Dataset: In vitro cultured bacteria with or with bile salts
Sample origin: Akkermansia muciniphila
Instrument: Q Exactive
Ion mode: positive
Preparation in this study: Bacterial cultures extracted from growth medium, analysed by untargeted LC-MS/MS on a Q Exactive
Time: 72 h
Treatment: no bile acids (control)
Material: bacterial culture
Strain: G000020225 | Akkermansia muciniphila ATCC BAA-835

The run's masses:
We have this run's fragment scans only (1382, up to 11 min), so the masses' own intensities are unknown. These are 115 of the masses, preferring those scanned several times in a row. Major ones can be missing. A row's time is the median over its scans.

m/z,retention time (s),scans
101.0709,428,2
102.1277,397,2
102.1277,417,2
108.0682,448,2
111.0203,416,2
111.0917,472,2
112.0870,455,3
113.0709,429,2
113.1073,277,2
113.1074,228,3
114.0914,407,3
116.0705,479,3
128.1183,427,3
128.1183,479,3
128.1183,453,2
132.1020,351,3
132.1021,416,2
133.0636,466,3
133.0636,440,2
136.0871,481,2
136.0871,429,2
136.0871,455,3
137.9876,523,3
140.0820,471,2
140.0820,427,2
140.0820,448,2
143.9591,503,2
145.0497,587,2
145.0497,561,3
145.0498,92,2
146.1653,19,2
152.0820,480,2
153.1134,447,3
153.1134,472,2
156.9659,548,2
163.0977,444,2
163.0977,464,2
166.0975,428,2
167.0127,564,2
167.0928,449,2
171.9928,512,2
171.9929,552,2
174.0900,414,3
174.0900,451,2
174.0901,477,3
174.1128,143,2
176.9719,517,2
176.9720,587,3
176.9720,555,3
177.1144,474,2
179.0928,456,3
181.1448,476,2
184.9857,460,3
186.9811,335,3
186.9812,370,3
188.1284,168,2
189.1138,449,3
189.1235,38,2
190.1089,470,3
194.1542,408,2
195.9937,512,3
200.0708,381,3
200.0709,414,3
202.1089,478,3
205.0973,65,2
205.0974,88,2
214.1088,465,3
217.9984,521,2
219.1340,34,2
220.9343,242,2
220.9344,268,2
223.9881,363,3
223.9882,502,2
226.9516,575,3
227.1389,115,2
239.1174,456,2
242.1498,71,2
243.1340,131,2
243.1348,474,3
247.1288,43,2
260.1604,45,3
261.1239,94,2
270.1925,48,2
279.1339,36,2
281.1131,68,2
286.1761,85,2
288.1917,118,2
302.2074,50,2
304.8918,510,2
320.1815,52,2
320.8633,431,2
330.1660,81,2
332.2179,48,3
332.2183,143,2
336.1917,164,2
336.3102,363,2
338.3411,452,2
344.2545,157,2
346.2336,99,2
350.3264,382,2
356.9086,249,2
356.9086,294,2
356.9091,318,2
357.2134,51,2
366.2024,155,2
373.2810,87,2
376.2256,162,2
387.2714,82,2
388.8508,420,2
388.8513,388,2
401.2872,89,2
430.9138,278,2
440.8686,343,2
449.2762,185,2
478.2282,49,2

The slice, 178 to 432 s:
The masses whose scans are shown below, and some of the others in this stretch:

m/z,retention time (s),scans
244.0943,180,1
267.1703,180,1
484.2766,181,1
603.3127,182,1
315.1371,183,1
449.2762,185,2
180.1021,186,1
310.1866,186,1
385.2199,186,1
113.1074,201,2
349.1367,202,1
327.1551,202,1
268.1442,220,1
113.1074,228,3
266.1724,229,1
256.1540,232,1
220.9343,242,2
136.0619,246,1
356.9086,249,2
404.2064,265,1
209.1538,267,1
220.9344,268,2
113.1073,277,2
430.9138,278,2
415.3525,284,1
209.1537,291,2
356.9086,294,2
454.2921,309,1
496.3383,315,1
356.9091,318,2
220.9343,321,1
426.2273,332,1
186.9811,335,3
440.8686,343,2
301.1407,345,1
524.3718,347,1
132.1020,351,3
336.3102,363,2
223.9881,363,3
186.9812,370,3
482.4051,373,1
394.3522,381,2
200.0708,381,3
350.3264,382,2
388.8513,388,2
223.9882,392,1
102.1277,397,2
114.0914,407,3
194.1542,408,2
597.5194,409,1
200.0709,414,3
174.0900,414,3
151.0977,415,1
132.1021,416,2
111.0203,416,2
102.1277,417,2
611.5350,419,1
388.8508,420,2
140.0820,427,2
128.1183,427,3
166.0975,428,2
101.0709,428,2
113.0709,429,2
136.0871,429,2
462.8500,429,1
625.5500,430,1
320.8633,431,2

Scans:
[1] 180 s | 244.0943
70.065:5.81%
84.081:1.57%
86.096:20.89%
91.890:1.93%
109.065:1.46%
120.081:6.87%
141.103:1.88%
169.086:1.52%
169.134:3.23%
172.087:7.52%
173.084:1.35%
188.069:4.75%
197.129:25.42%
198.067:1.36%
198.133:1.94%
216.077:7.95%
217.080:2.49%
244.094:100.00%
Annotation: Ion formula probably C12H15NNaO3+. (p = 0.81).
Assigned peaks: 70.065 C4H8N+; 84.081 C5H10N+; 86.096 C5H12N+; 109.065 C7H9O+; 120.081 C8H10N+; 169.086 C9H13O3+ (C3H2NNa lost); 188.069 C9H11NNaO2+ (C3H4O lost); 216.077 C11H13NaO3+•; 244.094 precursor

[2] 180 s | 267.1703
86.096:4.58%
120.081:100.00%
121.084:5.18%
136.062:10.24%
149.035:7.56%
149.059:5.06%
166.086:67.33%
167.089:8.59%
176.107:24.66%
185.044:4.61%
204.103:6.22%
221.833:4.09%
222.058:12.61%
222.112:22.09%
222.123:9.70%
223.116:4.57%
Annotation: Likely 2-pentanamido-3-phenylpropanoic acid, CCCCC(=O)NC(Cc1ccccc1)C(=O)O or a close isomer (C14H19NO3, [M+NH4]+). (p = 0.74). Class: Carboxylic acids and derivatives.
Assigned peaks: 86.096 C5H12N+; 120.081 C8H10N+; 149.059 C9H9O2+; 166.086 C9H12NO2+; 176.107 C11H14NO+ (C3H9NO2 lost); 204.103 C12H14NO2+; 222.112 C12H16NO3+ (C2H7N lost)
Ranked candidates for C14H19NO3 [M+NH4]+: 2-pentanamido-3-phenylpropanoic acid, CCCCC(=O)NC(Cc1ccccc1)C(=O)O: 0.41; isovalerylphenylalanine*, CC(C)CC(=O)NC(Cc1ccccc1)C(=O)O: 0.07; 2-methylbutyrylphenylalanine, CCC(C)C(=O)NC(Cc1ccccc1)C(=O)O: 0.04; something else: 0.48

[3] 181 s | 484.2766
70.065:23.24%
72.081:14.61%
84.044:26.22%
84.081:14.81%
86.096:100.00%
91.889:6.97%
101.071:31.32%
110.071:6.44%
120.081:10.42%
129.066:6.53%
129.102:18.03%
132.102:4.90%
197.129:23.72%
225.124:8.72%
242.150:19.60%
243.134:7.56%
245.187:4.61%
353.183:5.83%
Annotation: Composition C22H38N5O7+; not identified further. (p = 0.94).
Assigned peaks: 70.065 C4H8N+; 72.081 C4H10N+; 84.044 C4H6NO+; 84.081 C5H10N+; 86.096 C5H12N+; 101.071 C4H9N2O+; 110.071 C5H8N3+; 120.081 C8H10N+; 129.066 C5H9N2O2+; 129.102 C6H13N2O+; 132.102 C6H14NO2+; 197.129 C10H17N2O2+; 225.124 C11H17N2O3+; 242.150 C11H20N3O3+; 243.134 C11H19N2O4+; 353.183 C16H25N4O5+

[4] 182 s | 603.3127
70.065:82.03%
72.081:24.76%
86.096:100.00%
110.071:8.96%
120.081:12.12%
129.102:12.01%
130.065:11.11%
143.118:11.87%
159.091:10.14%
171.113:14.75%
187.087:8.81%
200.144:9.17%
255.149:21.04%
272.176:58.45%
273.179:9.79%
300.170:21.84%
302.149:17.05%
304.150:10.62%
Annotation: Likely formula C29H42N6O8 ([M+H]+, ion C29H43N6O8+). (p = 0.95). Class: Polypeptides.
Assigned peaks: 70.065 C4H8N+; 72.081 C4H10N+; 86.096 C5H12N+; 110.071 C5H8N3+; 120.081 C8H10N+; 129.102 C6H13N2O+; 130.065 C9H8N+; 143.118 C7H15N2O+; 159.091 C10H11N2+; 171.113 C8H15N2O2+; 187.087 C11H11N2O+; 200.144 C14H18N+; 255.149 C16H19N2O+; 272.176 C16H22N3O+; 300.170 C17H22N3O2+; 302.149 C16H20N3O3+; 304.150 C12H22N3O6+

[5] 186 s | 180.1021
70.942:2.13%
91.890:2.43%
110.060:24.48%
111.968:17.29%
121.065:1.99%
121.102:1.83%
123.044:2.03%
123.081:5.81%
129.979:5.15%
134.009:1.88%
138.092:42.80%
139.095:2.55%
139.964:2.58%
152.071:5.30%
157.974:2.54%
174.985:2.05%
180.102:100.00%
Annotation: Tentatively phenacetin, CCOc1ccc(NC(C)=O)cc1 (C10H13NO2, [M+H]+). (p = 0.68).
Assigned peaks: 110.060 C6H8NO+ (C4H6O lost); 121.065 C8H9O+ (C2H5NO lost); 121.102 C9H13+ (CHNO2 lost); 123.044 C7H7O2+ (C3H7N lost); 123.081 C8H11O+ (C2H3NO lost); 138.092 C8H12NO+ (C2H2O lost); 152.071 C8H10NO2+ (C2H4 lost); 180.102 precursor
Ranked candidates for C10H13NO2 [M+H]+: phenacetin, CCOc1ccc(NC(C)=O)cc1: 0.68; something else: 0.32

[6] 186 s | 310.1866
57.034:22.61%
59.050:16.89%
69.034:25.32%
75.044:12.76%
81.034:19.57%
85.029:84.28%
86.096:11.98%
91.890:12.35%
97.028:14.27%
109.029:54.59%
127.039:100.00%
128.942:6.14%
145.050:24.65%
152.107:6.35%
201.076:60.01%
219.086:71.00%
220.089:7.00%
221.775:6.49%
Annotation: By mass alone: 109.029 C6H5O2+, 97.028 C5H5O2+, 86.096 C5H12N+, 85.029 C4H5O2+, 81.034 C5H5O+, 75.044 C3H7O2+, 69.034 C4H5O+, 59.050 C3H7O+, 57.034 C3H5O+. No formula scored well. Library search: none.

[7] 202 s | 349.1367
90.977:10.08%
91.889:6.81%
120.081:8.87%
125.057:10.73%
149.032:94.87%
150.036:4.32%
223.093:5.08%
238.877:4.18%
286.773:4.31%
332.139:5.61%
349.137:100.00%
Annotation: Likely formula C15H22N2O6 ([M+Na]+, ion C15H22N2NaO6+). (p = 0.98). Class: Pyrimidine nucleosides.
Assigned peaks: 120.081 C8H10N+; 125.057 C5H10NaO2+; 149.032 C5H6N2NaO2+; 223.093 C7H15N2O6+; 349.137 precursor
Ranked candidates for C15H22N2O6 [M+Na]+: Cc1cn(C2CC(OC(=O)C(C)(C)C)C(CO)O2)c(=O)[nH]c1=O (in silico): 0.05; Cc1cn(C2CC(O)C(COC(=O)C(C)(C)C)O2)c(=O)[nH]c1=O: 0.05; CCCCC(=O)OC1CC(n2cc(C)c(=O)[nH]c2=O)OC1CO (in silico): 0.04; something else: 0.86

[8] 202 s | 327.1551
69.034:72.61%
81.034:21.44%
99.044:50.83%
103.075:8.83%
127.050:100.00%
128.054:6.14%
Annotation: Comes out with scan 7, and together they fit one molecule, C15H22N2O6, as [M+Na]+ there and [M+H]+ here. The ion is then C15H23N2O6+.
Assigned peaks: 69.034 C4H5O+; 81.034 C5H5O+; 99.044 C5H7O2+; 103.075 C5H11O2+; 127.050 C5H7N2O2+
Ranked candidates for C15H22N2O6 [M+H]+: Cc1cn(C2CC(OC(=O)C(C)(C)C)C(CO)O2)c(=O)[nH]c1=O (in silico): 0.12; CCCCC(=O)OC1CC(n2cc(C)c(=O)[nH]c2=O)OC1CO (in silico): 0.06; something else: 0.82

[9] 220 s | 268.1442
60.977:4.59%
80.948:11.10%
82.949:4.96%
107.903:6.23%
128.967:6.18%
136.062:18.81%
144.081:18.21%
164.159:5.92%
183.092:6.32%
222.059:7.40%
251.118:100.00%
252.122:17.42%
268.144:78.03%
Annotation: Composition C16H18N3O+; not identified further. (p = 0.98).
Assigned peaks: 144.081 C10H10N+; 183.092 C12H11N2+ (C4H7NO lost); 251.118 C16H15N2O+ (NH3 lost); 268.144 precursor

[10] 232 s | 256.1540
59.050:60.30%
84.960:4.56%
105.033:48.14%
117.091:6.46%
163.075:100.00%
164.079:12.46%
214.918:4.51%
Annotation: Likely formula C13H18O4 ([M+NH4]+, ion C13H22NO4+). (p = 0.98). Class: Benzene and substituted derivatives.
Assigned peaks: 59.050 C3H7O+; 105.033 C7H5O+; 117.091 C6H13O2+; 163.075 C10H11O2+
Ranked candidates for C13H18O4 [M+NH4]+: 1-(2-hydroxypropoxy)propan-2-yl benzoate, CC(O)COCC(C)OC(=O)c1ccccc1: 0.13; 1-(1-hydroxypropan-2-yloxy)propan-2-yl benzoate, CC(CO)OCC(C)OC(=O)c1ccccc1: 0.10; 2-(2-hydroxypropoxy)propyl benzoate, CC(O)COC(C)COC(=O)c1ccccc1: 0.04; 2-(1-hydroxypropan-2-yloxy)propyl benzoate, CC(CO)OC(C)COC(=O)c1ccccc1: 0.03; something else: 0.70

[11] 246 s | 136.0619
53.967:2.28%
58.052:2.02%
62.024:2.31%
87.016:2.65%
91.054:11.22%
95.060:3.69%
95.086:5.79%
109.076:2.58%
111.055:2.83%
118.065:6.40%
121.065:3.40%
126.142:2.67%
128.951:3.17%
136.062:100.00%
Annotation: Ion formula probably C5H6N5+.

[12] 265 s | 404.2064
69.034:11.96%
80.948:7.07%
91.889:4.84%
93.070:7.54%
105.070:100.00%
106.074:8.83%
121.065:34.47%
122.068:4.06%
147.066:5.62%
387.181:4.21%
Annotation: Likely formula C22H26O6 ([M+NH4]+, ion C22H30NO6+). (p = 0.94).
Assigned peaks: 69.034 C4H5O+; 93.070 C7H9+; 105.070 C8H9+; 121.065 C8H9O+; 147.066 C6H11O4+; 387.181 C22H27O6+ (NH3 lost)
Ranked candidates for C22H26O6 [M+NH4]+: Cc1ccc(C2OC3COC(c4ccc(C)cc4)OC3C(C(O)CO)O2)cc1: 0.47; Cc1ccc(C2OCC(C(O)C(O)C3COC(c4ccc(C)cc4)O3)O2)cc1: 0.09; Cc1ccccc1C1OC2COC(c3ccccc3C)OC2C(C(O)CO)O1: 0.04; Cc1ccc(C2OCC(C3OC(c4ccc(C)cc4)OC3C(O)CO)O2)cc1: 0.03; something else: 0.37

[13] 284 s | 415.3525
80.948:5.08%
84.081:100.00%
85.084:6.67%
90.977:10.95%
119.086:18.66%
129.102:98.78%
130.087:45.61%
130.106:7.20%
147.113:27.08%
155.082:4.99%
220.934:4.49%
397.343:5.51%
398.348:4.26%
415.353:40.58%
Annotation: [M+H]+ of C23H46N2O4; a weak lead is CCCCCCCCCCCCCCC(O)CC(=O)NC(CCCCN)C(=O)O or something close to it. (p = 0.53). Class: Carboxylic acids and derivatives.
Assigned peaks: 84.081 C5H10N+; 119.086 C9H11+; 129.102 C6H13N2O+; 130.087 C6H12NO2+; 147.113 C6H15N2O2+; 155.082 C7H11N2O2+; 397.343 C23H45N2O3+ (H2O lost); 415.353 precursor

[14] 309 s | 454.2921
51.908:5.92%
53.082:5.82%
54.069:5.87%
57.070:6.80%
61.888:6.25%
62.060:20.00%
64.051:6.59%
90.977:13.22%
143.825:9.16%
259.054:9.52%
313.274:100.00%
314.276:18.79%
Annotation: Level 3: LPE 16:0 | C21H44NO7P | [M+H]+. The spectrum gives chain length, not branching or attachment site.
Assigned peaks: 57.070 C4H9+; 62.060 C2H8NO+; 313.274 C19H37O3+

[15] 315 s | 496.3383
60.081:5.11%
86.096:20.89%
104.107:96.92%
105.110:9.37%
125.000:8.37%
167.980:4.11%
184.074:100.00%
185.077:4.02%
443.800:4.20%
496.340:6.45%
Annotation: [M+H]+ of LPC 16:0, C24H50NO7P (rule-based lipid annotation).
Assigned peaks: 60.081 C3H10N+; 86.096 C5H12N+; 104.107 C5H14NO+; 125.000 C2H6O4P+; 184.074 C5H15NO4P+; 496.340 precursor

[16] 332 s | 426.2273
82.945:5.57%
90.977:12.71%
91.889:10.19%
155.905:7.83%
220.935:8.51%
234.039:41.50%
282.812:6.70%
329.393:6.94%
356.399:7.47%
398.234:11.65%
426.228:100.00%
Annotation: Ion formula probably C25H32NO5+.

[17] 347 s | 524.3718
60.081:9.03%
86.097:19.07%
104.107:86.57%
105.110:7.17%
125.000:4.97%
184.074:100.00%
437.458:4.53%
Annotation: Lipid: LPC 18:0 (C26H54NO7P, [M+H]+). Branching and the place of the chain on the backbone are not determined.
Assigned peaks: 60.081 C3H10N+; 86.097 C5H12N+; 104.107 C5H14NO+; 125.000 C2H6O4P+; 184.074 C5H15NO4P+

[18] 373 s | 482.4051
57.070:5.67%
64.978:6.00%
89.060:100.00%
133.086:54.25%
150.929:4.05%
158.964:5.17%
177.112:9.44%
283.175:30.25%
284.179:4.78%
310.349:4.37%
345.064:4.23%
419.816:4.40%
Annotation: Likely formula C25H52O7 ([M+NH4]+, ion C25H56NO7+). (p = 0.91). Class: Organooxygen compounds.
Assigned peaks: 57.070 C4H9+; 283.175 C12H27O7+
Ranked candidates for C25H52O7 [M+NH4]+: CCCCCCCCCCCCCOCCOCCOCCOCCOCCOCCO: 0.28; CCCCCCCCCCCC(C)OCCOCCOCCOCCOCCOCCO (in silico): 0.06; something else: 0.66

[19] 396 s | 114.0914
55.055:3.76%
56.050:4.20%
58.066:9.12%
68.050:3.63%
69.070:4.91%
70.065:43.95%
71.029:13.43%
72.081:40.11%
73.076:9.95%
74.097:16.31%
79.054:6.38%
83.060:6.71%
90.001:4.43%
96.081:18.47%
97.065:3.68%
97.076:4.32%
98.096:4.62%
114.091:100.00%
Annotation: Composition C6H12NO+; not identified further. (p = 1.00).
Assigned peaks: 55.055 C4H7+ (C2H5NO lost); 56.050 C3H6N+ (C3H6O lost); 58.066 C3H8N+ (C3H4O lost); 68.050 C4H6N+ (C2H6O lost); 69.070 C5H9+ (CH3NO lost); 70.065 C4H8N+ (C2H4O lost); 72.081 C4H10N+ (C2H2O lost); 79.054 C6H7+ (H2O + NH3 lost); 96.081 C6H10N+ (H2O lost); 97.065 C6H9O+ (NH3 lost); 114.091 precursor

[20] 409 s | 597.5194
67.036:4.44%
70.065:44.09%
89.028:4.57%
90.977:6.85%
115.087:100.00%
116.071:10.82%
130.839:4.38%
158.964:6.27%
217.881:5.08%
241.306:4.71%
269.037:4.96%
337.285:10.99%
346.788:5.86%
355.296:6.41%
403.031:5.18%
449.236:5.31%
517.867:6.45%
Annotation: By mass alone: 116.071 C5H10NO2+, 115.087 C5H11N2O+, 70.065 C4H8N+. Candidate ion formulas, none certain: C35H69N2O5+, score 0.44. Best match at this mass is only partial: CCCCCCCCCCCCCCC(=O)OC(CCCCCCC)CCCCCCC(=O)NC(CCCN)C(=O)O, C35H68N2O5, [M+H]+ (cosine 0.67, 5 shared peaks).

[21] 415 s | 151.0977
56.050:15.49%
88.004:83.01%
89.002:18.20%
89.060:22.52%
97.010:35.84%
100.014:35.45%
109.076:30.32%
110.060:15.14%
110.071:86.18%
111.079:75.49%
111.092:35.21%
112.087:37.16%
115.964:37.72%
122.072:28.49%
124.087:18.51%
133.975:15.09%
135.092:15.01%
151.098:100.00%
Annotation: Composition C7H11N4+; not identified further. (p = 0.96).
Assigned peaks: 56.050 C3H6N+ (C4H5N3 lost); 109.076 C6H9N2+ (CH2N2 lost); 110.071 C5H8N3+ (C2H3N lost); 111.092 C6H11N2+ (CN2 lost); 112.087 C5H10N3+ (C2HN lost); 122.072 C6H8N3+ (CH3N lost); 124.087 C6H10N3+ (HCN lost); 151.098 precursor

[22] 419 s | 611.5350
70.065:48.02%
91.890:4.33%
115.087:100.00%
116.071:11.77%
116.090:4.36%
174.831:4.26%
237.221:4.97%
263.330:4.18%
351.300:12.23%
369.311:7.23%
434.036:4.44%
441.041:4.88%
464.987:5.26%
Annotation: Likely formula C36H70N2O5 ([M+H]+, ion C36H71N2O5+). (p = 0.95). Class: Carboxylic acids and derivatives.
Assigned peaks: 70.065 C4H8N+; 115.087 C5H11N2O+; 116.071 C5H10NO2+; 237.221 C16H29O+; 351.300 C21H39N2O2+; 369.311 C21H41N2O3+
Ranked candidates for C36H70N2O5 [M+H]+: CCCCCCCCCCCCCC(CC(=O)NC(CCCN)C(=O)O)OC(=O)CCCCCCCCCCCC(C)C (in silico): 0.08; CC(C)CCCCCCCCCCCC(=O)OC(CCCCCCCCCCC(C)C)CC(=O)NC(CCCN)C(=O)O (in silico): 0.03; something else: 0.89

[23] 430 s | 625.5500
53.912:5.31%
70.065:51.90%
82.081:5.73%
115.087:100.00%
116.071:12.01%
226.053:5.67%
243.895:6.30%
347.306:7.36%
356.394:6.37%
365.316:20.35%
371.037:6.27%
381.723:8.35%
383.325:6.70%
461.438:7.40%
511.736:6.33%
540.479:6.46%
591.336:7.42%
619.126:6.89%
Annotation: Likely formula C37H72N2O5 ([M+H]+, ion C37H73N2O5+). (p = 0.96). Class: Carboxylic acids and derivatives.
Assigned peaks: 70.065 C4H8N+; 115.087 C5H11N2O+; 116.071 C5H10NO2+; 365.316 C22H41N2O2+; 383.325 C22H43N2O3+; 540.479 C36H62NO2+
Ranked candidates for C37H72N2O5 [M+H]+: Ornithine-containing lipid, CC(C)CCCCCCCCCCCC(=O)OC(CCCCCCCCCCCC(C)C)CC(=O)NC(CCCN)C(=O)O: 0.19; CCCCCCCCCCCCCCC(CC(=O)NC(CCCN)C(=O)O)OC(=O)CCCCCCCCCCCC(C)C (in silico): 0.05; something else: 0.76

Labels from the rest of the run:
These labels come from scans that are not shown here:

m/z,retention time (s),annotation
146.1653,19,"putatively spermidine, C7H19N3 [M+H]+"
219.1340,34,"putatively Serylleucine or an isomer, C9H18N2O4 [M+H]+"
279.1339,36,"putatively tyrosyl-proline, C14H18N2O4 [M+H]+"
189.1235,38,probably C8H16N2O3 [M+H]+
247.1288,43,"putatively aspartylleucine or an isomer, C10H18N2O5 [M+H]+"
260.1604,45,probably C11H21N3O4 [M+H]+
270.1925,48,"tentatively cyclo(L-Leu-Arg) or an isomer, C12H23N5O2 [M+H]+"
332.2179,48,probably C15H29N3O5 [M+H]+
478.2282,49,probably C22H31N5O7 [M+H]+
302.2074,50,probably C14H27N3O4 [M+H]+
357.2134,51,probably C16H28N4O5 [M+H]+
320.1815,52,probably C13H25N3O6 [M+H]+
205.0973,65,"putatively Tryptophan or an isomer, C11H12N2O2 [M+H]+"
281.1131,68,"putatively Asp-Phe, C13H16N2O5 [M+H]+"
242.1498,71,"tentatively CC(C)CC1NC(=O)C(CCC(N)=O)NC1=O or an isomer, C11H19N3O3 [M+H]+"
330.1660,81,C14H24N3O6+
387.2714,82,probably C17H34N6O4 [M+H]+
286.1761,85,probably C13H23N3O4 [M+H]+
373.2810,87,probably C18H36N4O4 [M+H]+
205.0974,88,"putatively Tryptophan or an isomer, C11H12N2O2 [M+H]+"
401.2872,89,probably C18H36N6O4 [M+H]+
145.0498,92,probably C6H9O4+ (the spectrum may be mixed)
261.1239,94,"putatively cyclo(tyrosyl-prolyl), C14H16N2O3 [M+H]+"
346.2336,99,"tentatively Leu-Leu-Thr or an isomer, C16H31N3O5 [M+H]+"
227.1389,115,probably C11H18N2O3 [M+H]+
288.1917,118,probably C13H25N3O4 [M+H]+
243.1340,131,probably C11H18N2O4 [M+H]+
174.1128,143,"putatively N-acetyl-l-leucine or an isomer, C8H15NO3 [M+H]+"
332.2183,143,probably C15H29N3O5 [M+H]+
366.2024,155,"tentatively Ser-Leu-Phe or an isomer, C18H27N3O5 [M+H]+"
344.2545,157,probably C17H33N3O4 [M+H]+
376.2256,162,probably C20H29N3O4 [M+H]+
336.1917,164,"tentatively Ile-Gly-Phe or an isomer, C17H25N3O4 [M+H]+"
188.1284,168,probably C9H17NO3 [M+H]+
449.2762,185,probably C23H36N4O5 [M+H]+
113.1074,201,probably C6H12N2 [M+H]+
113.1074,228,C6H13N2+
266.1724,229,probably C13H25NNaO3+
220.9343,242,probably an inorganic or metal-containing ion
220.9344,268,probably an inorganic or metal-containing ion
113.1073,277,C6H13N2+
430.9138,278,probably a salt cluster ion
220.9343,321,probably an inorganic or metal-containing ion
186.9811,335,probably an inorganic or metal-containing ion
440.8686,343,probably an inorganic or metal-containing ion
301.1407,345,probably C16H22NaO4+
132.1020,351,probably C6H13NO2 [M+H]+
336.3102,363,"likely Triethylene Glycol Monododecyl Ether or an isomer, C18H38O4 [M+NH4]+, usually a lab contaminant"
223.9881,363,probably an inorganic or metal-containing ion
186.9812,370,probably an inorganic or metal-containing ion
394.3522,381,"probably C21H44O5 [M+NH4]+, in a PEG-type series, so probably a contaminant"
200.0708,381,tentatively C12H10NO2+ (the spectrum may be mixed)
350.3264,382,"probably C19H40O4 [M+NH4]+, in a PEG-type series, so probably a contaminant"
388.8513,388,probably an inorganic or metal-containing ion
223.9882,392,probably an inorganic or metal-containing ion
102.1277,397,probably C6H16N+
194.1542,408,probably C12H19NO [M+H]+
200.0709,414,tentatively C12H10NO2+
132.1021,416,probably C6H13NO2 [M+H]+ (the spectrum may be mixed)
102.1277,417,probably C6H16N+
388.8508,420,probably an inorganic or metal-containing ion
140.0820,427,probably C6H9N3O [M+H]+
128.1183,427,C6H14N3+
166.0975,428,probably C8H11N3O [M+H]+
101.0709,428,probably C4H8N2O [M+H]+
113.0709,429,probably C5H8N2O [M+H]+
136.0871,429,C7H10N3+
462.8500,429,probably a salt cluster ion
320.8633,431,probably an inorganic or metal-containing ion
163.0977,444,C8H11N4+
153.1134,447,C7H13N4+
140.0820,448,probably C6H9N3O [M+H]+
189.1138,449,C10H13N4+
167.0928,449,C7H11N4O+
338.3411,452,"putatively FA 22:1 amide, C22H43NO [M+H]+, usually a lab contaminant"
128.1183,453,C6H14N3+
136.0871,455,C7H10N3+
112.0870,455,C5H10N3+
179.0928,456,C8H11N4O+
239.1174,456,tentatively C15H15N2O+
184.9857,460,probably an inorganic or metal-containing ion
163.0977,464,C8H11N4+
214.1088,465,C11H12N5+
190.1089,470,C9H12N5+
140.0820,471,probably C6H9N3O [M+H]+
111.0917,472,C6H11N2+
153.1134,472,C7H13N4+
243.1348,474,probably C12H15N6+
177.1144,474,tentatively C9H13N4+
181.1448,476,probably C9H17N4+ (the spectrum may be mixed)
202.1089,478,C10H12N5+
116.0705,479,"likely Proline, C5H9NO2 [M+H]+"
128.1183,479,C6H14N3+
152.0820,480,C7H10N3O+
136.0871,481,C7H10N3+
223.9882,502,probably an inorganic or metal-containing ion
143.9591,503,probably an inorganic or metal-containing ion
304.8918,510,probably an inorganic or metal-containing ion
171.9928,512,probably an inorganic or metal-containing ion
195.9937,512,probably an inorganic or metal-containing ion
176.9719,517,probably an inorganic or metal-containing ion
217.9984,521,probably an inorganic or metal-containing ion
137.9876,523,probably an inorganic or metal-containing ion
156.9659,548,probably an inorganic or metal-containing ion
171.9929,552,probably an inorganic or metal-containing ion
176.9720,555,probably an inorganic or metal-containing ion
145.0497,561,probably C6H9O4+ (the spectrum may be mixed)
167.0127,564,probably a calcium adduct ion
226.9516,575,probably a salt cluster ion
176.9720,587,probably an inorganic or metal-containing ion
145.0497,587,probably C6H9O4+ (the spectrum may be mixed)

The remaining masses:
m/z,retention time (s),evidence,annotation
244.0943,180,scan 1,tentatively C12H15NNaO3+
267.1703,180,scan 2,"likely 2-pentanamido-3-phenylpropanoic acid or an isomer, C14H19NO3 [M+NH4]+"
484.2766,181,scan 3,C22H38N5O7+
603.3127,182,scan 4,probably C29H42N6O8 [M+H]+
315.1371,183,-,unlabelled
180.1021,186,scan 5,"tentatively phenacetin, C10H13NO2 [M+H]+"
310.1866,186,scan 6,unlabelled
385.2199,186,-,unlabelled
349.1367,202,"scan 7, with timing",probably [M+Na]+ of the molecule that gives 327.1551 (C15H22N2O6)
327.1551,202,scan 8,probably C15H22N2O6 [M+H]+
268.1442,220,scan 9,C16H18N3O+
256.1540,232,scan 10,probably C13H18O4 [M+NH4]+
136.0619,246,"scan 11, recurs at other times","tentatively C5H6N5+ (perhaps background, or a peak's tail)"
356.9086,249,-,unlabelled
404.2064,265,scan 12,probably C22H26O6 [M+NH4]+
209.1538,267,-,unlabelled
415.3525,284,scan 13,"tentatively CCCCCCCCCCCCCCC(O)CC(=O)NC(CCCCN)C(=O)O or an isomer, C23H46N2O4 [M+H]+"
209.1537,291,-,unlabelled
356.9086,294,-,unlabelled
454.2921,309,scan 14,"LPE 16:0, C21H44NO7P [M+H]+"
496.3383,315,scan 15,"LPC 16:0, C24H50NO7P [M+H]+"
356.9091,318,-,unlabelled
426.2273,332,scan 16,tentatively C25H32NO5+
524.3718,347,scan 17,"LPC 18:0, C26H54NO7P [M+H]+"
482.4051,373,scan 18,"probably C25H52O7 [M+NH4]+, in a PEG-type series, so probably a contaminant"
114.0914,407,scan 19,C6H12NO+
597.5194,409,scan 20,unlabelled
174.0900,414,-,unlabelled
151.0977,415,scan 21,C7H11N4+
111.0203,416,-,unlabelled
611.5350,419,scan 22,probably C36H70N2O5 [M+H]+
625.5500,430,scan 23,probably C37H72N2O5 [M+H]+
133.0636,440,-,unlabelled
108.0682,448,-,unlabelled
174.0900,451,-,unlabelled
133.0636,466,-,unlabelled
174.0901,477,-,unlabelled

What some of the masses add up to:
- At 202 s, 2 masses probably come from one molecule, C15H22N2O6: 327.1551 [M+H]+ and 349.1367 [M+Na]+.